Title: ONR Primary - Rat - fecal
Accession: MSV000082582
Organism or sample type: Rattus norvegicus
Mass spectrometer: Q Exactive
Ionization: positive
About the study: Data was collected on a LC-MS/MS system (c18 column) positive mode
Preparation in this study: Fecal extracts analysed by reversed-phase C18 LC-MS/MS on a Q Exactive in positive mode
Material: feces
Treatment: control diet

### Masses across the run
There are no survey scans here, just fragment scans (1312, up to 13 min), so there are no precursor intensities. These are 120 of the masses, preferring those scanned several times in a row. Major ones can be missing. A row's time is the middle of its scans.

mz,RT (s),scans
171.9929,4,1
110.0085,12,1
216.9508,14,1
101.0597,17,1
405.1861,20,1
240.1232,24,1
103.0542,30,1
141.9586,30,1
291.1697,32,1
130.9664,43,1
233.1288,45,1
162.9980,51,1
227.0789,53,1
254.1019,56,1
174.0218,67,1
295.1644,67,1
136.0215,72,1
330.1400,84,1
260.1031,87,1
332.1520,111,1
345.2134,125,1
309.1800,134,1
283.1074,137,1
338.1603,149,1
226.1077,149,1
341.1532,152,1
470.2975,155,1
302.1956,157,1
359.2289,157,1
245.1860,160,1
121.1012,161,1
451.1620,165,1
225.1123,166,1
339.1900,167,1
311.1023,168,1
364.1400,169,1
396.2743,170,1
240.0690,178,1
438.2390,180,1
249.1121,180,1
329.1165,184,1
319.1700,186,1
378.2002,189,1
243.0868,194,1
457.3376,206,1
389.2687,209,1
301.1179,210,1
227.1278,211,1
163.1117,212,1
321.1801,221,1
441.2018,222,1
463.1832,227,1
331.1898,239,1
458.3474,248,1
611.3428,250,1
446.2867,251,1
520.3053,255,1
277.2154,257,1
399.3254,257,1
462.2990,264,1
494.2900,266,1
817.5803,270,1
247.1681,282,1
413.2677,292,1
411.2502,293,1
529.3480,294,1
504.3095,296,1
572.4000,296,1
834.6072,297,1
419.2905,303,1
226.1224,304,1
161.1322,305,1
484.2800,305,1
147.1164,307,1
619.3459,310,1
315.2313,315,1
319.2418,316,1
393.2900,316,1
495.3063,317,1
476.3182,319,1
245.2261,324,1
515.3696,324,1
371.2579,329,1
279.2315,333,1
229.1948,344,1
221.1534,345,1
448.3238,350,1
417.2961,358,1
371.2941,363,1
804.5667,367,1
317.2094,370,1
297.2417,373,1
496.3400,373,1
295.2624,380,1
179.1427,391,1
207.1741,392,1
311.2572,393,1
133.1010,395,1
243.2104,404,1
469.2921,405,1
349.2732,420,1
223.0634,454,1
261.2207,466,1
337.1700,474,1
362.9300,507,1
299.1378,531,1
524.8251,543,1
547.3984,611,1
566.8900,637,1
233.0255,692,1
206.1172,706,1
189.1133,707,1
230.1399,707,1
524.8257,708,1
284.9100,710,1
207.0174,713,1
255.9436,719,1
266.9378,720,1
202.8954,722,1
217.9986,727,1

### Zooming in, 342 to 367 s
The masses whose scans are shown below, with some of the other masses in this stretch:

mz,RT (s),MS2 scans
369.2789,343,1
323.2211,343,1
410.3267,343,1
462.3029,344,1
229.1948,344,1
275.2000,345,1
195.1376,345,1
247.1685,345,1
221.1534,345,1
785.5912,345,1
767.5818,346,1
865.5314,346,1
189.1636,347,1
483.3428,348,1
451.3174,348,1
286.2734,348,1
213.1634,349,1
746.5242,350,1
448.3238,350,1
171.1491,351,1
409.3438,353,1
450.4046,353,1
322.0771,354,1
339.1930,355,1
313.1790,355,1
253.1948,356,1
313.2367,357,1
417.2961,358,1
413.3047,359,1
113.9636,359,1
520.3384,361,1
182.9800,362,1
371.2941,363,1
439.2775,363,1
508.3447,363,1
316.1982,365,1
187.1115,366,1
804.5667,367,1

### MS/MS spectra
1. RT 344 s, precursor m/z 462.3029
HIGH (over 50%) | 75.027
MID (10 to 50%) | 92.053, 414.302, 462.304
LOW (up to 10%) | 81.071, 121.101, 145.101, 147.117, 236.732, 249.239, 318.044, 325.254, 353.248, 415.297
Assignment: Tentative composition C27H44NO3S+.
Chance of each structure for C27H43NO3S [M+H]+: CSCCNC(=O)CCC(C)C1CCC2C3C(=O)CC4CC(=O)CCC4(C)C3CCC12C (in silico) 0.22; other 0.78
Peak assignments: 75.027 C3H7S+; 92.053 C3H10NS+; 147.117 C11H15+; 325.254 C23H33O+; 414.302 C26H40NO3+ (loss of CH4S); 462.304 C27H44NO3S+ precursor

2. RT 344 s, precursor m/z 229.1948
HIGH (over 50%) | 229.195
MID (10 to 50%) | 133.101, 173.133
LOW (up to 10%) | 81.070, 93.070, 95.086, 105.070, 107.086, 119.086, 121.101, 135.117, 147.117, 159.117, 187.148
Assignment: Ion formula C17H25+; adduct and structure open.
Peak assignments: 81.070 C6H9+; 93.070 C7H9+; 95.086 C7H11+; 105.070 C8H9+; 107.086 C8H11+; 119.086 C9H11+; 121.101 C9H13+; 133.101 C10H13+ (loss of C7H12); 135.117 C10H15+ (loss of C7H10); 147.117 C11H15+ (loss of C6H10); 159.117 C12H15+ (loss of C5H10); 173.133 C13H17+ (loss of C4H8); 187.148 C14H19+ (loss of C3H6); 229.195 C17H25+ precursor

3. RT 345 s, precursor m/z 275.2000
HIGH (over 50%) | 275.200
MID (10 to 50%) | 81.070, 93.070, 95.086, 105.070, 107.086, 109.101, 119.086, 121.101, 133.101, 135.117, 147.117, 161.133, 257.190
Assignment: Ion formula C18H27O2+; adduct and structure open. Likely class: Fatty Acyls.
Peak assignments: 81.070 C6H9+; 93.070 C7H9+; 95.086 C7H11+; 105.070 C8H9+; 107.086 C8H11+; 109.101 C8H13+; 119.086 C9H11+; 121.101 C9H13+; 133.101 C10H13+; 135.117 C10H15+; 147.117 C11H15+; 161.133 C12H17+; 257.190 C18H25O+ (loss of H2O); 275.200 C18H27O2+ precursor

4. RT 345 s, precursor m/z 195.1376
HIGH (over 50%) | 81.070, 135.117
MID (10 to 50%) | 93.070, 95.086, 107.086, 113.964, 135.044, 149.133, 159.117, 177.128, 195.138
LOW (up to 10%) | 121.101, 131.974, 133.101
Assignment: Likely formula C12H18O2 ([M+H]+, ion C12H19O2+). Likely class: Lactones.
Peak assignments: 81.070 C6H9+; 93.070 C7H9+; 95.086 C7H11+; 107.086 C8H11+ (loss of C4H8O2); 121.101 C9H13+ (loss of C3H6O2); 133.101 C10H13+ (loss of C2H6O2); 135.117 C10H15+ (loss of C2H4O2); 149.133 C11H17+ (loss of CH2O2); 159.117 C12H15+ (loss of 2 H2O); 177.128 C12H17O+ (loss of H2O); 195.138 C12H19O2+ precursor

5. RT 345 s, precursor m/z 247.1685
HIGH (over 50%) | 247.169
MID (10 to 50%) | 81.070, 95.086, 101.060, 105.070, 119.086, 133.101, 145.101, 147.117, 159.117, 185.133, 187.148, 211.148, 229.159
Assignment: Ion formula C16H23O2+; adduct and structure open.
Peak assignments: 81.070 C6H9+; 95.086 C7H11+; 101.060 C5H9O2+; 105.070 C8H9+; 119.086 C9H11+; 133.101 C10H13+; 145.101 C11H13+; 147.117 C11H15+; 159.117 C12H15+ (loss of C4H8O2); 185.133 C14H17+ (loss of C2H6O2); 187.148 C14H19+ (loss of C2H4O2); 211.148 C16H19+ (loss of 2 H2O); 229.159 C16H21O+ (loss of H2O); 247.169 C16H23O2+ precursor

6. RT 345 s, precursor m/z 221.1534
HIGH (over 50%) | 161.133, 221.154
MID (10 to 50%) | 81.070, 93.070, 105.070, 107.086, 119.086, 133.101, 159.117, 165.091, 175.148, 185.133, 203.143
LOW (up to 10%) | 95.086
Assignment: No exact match. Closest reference: Walleminone, C=C1CC(O)C(O)C(C)C(=O)CC2C1CC2(C)C ([M+H-H2O]+ 235.1693), shifted by -14.0157 (-CH2). Ion formula C14H21O2+. The formula is firmer than the structure.
Peak assignments: 81.070 C6H9+; 93.070 C7H9+; 95.086 C7H11+; 105.070 C8H9+; 107.086 C8H11+; 119.086 C9H11+; 133.101 C10H13+ (loss of C4H8O2); 159.117 C12H15+ (loss of C2H6O2); 161.133 C12H17+ (loss of C2H4O2); 165.091 C10H13O2+ (loss of C4H8); 175.148 C13H19+ (loss of CH2O2); 185.133 C14H17+ (loss of 2 H2O); 203.143 C14H19O+ (loss of H2O); 221.154 C14H21O2+ precursor

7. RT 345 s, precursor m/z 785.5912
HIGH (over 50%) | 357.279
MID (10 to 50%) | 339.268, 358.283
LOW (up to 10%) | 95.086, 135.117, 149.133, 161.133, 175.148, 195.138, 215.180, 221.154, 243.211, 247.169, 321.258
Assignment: Ion formula C48H81O8+; adduct and structure open. Likely class: Steroids and steroid derivatives.
Peak assignments: 95.086 C7H11+; 135.117 C10H15+; 149.133 C11H17+; 161.133 C12H17+; 175.148 C13H19+; 195.138 C12H19O2+; 215.180 C16H23+; 221.154 C14H21O2+; 243.211 C18H27+; 247.169 C16H23O2+; 321.258 C24H33+; 339.268 C24H35O+; 357.279 C24H37O2+

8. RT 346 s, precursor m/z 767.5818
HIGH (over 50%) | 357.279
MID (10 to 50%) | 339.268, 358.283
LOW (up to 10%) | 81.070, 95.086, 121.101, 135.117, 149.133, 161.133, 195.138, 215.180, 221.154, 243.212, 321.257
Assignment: Tentatively CC(CCC(=O)OC1CCC2(C)C(CCC3C2CC(O)C2(C)C(C(C)CCC(=O)O)CCC32)C1)C1CCC2C3CCC4CC(O)CCC4(C)C3CC(O)C12C or a related isomer (C48H78O7, [M+H]+). Likely class: Steroids and steroid derivatives.
Peak assignments: 81.070 C6H9+; 95.086 C7H11+; 121.101 C9H13+; 135.117 C10H15+; 149.133 C11H17+; 161.133 C12H17+; 195.138 C12H19O2+; 215.180 C16H23+; 221.154 C14H21O2+; 243.212 C18H27+; 321.257 C24H33+; 339.268 C24H35O+; 357.279 C24H37O2+

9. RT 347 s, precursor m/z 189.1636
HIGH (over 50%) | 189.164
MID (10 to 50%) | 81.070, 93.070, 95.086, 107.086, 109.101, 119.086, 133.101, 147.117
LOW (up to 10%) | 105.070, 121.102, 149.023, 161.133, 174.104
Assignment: Ion formula C14H21+; adduct and structure open.
Peak assignments: 81.070 C6H9+; 93.070 C7H9+ (loss of C7H12); 95.086 C7H11+ (loss of C7H10); 105.070 C8H9+ (loss of C6H12); 107.086 C8H11+ (loss of C6H10); 109.101 C8H13+ (loss of C6H8); 119.086 C9H11+ (loss of C5H10); 121.102 C9H13+ (loss of C5H8); 133.101 C10H13+ (loss of C4H8); 147.117 C11H15+ (loss of C3H6); 161.133 C12H17+ (loss of C2H4); 189.164 C14H21+ precursor

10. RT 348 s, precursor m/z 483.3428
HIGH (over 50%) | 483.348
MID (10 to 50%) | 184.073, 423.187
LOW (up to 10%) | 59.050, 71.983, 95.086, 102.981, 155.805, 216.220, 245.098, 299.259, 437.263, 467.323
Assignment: Small ions: 95.086 C7H11+, 59.050 C3H7O+.

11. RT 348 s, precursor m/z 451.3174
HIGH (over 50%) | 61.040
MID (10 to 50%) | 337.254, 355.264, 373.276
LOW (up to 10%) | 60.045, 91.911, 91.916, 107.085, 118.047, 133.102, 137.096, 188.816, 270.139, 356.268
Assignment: Likely formula C25H42N2O5 ([M+H]+, ion C25H43N2O5+). This scan alone may not settle the call.
Chance of each structure for C25H42N2O5 [M+H]+: CC(CCC(=O)O)C1CCC2C3C(O)CC4CC(NC(N)=O)CCC4(C)C3CC(O)C12C (in silico) 0.12; other 0.88
Peak assignments: 337.254 C24H33O+; 355.264 C24H35O2+

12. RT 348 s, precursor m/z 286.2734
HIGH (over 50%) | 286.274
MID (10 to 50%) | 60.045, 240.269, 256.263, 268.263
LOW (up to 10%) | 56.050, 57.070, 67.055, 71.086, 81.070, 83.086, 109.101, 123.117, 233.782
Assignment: Ion formula C17H36NO2+; adduct and structure open. Likely class: Organooxygen compounds.
Peak assignments: 56.050 C3H6N+; 57.070 C4H9+; 60.045 C2H6NO+; 67.055 C5H7+; 71.086 C5H11+; 81.070 C6H9+; 83.086 C6H11+; 109.101 C8H13+; 123.117 C9H15+; 240.269 C16H34N+ (loss of CH2O2); 256.263 C16H34NO+ (loss of CH2O); 268.263 C17H34NO+ (loss of H2O); 286.274 C17H36NO2+ precursor

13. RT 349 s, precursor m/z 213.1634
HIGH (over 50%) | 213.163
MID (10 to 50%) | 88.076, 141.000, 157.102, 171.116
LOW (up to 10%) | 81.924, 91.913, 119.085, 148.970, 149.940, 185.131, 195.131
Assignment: Ion formula C16H21+; adduct and structure open. This scan alone may not settle the call.

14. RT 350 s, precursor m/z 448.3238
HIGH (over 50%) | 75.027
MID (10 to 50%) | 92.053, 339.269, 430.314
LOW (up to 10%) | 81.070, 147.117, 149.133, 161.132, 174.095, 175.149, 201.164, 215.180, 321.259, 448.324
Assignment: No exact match. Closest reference: Met-CDCA, CSCCC(NC(=O)CCC(C)C1CCC2C3C(O)CC4CC(O)CCC4(C)C3CCC12C)C(=O)O ([M+H-H2O]+ 506.3299), shifted by -58.0055 (-C2H2O2). Ion formula C27H46NO2S+. Treat the relationship as a lead only.
Peak assignments: 75.027 C3H7S+; 81.070 C6H9+; 92.053 C3H10NS+; 147.117 C11H15+; 149.133 C11H17+; 161.132 C12H17+; 174.095 C8H16NOS+; 175.149 C13H19+; 201.164 C15H21+; 215.180 C16H23+; 321.259 C24H33+; 339.269 C24H35O+; 430.314 C27H44NOS+ (loss of H2O); 448.324 C27H46NO2S+ precursor

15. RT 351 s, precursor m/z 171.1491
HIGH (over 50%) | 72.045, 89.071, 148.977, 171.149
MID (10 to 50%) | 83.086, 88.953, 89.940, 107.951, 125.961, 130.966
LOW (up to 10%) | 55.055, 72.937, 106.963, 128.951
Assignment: Tentative composition C9H19N2O+.

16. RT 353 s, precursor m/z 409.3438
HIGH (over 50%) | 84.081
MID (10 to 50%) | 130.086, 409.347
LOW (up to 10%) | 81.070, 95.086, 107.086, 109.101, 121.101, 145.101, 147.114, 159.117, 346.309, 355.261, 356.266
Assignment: Likely formula C24H44N2O3 ([M+H]+, ion C24H45N2O3+). Likely class: Carboxylic acids and derivatives.
Peak assignments: 81.070 C6H9+; 84.081 C5H10N+; 95.086 C7H11+; 130.086 C6H12NO2+; 159.117 C12H15+; 409.347 C24H45N2O3+ precursor

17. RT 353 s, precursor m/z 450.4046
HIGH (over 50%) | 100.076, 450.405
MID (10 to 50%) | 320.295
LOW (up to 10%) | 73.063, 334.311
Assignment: Likely formula C27H51N3O2 ([M+H]+, ion C27H52N3O2+). This scan alone may not settle the call.
Peak assignments: 100.076 C5H10NO+; 320.295 C21H38NO+; 334.311 C22H40NO+; 450.405 C27H52N3O2+ precursor

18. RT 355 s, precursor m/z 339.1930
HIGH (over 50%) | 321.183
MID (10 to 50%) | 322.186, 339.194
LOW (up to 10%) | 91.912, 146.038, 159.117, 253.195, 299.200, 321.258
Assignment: Likely formula C20H28O3 ([M+Na]+, ion C20H28NaO3+).
Chance of each structure for C20H28O3 [M+Na]+: CC(C)(O)c1ccc2c(c1)CCC1C(C)(C(=O)O)CCCC21C 0.46; CC(C)c1ccc2c(c1)C(O)CC1C(C)(C(=O)O)CCCC21C 0.10; other 0.44
Peak assignments: 321.183 C20H26NaO2+ (loss of H2O); 339.194 C20H28NaO3+ precursor

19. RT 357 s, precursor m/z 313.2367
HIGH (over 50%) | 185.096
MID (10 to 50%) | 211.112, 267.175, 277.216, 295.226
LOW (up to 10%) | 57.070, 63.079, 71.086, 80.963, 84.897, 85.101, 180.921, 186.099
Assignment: Tentative composition C18H33O4+. Much of the strong signal is not assigned to this ion.

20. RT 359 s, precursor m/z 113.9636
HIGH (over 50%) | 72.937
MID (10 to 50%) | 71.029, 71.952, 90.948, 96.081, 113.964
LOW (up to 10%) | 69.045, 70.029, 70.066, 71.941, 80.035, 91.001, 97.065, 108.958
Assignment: Reads as iron adduct ion (FeC2H4NO+).

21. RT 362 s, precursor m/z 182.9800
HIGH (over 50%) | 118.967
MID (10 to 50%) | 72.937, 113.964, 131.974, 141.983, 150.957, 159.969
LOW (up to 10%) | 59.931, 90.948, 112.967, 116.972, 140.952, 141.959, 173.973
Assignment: Reads as inorganic or metal-containing ion.

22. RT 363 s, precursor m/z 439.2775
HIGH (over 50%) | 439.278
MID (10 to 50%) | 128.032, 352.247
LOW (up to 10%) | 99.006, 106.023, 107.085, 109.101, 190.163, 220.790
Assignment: Tentative composition C21H40N2NaO6+.
Peak assignments: 99.006 C2H4NaO3+; 107.085 C8H11+; 109.101 C8H13+; 128.032 C3H7NNaO3+; 439.278 C21H40N2NaO6+ precursor

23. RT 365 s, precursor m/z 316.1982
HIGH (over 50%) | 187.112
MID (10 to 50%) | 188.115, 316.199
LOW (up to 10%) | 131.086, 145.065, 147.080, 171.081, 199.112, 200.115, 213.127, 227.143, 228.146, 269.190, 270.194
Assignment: Tentatively CC(C)c1ccc2c(c1)C(=O)CC1C(C)(C(=O)O)CCCC21C or a related isomer (C20H26O3, [M+H]+). What was isolated is the M+1 isotope of that ion.

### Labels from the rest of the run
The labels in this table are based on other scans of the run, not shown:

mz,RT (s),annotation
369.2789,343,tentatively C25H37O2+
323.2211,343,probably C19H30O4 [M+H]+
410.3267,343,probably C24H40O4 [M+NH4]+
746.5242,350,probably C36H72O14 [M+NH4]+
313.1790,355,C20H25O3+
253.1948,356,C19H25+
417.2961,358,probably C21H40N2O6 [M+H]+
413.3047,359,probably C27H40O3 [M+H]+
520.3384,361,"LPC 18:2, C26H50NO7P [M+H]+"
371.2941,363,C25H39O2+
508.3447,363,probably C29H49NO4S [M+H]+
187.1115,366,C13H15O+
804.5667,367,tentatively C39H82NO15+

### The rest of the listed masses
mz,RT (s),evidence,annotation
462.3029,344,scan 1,tentatively C27H44NO3S+
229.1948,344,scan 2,C17H25+
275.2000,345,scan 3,C18H27O2+
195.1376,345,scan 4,probably C12H18O2 [M+H]+
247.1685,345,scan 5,C16H23O2+
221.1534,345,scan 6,C14H21O2+
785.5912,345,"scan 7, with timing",probably [2M+H]+ of the molecule that gives 410.3267 (C24H40O4)
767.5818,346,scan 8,"tentatively CC(CCC(=O)OC1CCC2(C)C(CCC3C2CC(O)C2(C)C(C(C)CCC(=O)O)CCC32)C1)C1CCC2C3CCC4CC(O)CCC4(C)C3CC(O)C12C or an isomer, C48H78O7 [M+H]+"
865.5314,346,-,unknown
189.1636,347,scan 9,C14H21+
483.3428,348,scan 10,unknown
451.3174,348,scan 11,probably C25H42N2O5 [M+H]+
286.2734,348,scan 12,C17H36NO2+
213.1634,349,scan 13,probably C16H21+
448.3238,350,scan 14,C27H46NO2S+
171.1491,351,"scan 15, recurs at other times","tentatively C9H19N2O+ (perhaps background, or a peak's tail)"
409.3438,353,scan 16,probably C24H44N2O3 [M+H]+
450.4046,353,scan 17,probably C27H51N3O2 [M+H]+
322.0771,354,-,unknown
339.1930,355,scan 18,probably C20H28O3 [M+Na]+
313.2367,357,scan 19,tentatively C18H33O4+ (the spectrum may be mixed)
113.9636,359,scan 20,probably an iron adduct ion
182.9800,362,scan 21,probably an inorganic or metal-containing ion
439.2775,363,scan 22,tentatively C21H40N2NaO6+
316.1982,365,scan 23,perhaps an isotope peak of C20H27O3+

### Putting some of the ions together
- At 343 s, 2 masses probably come from one molecule, C24H40O4: 410.3267 [M+NH4]+ and 785.5912 [2M+H]+.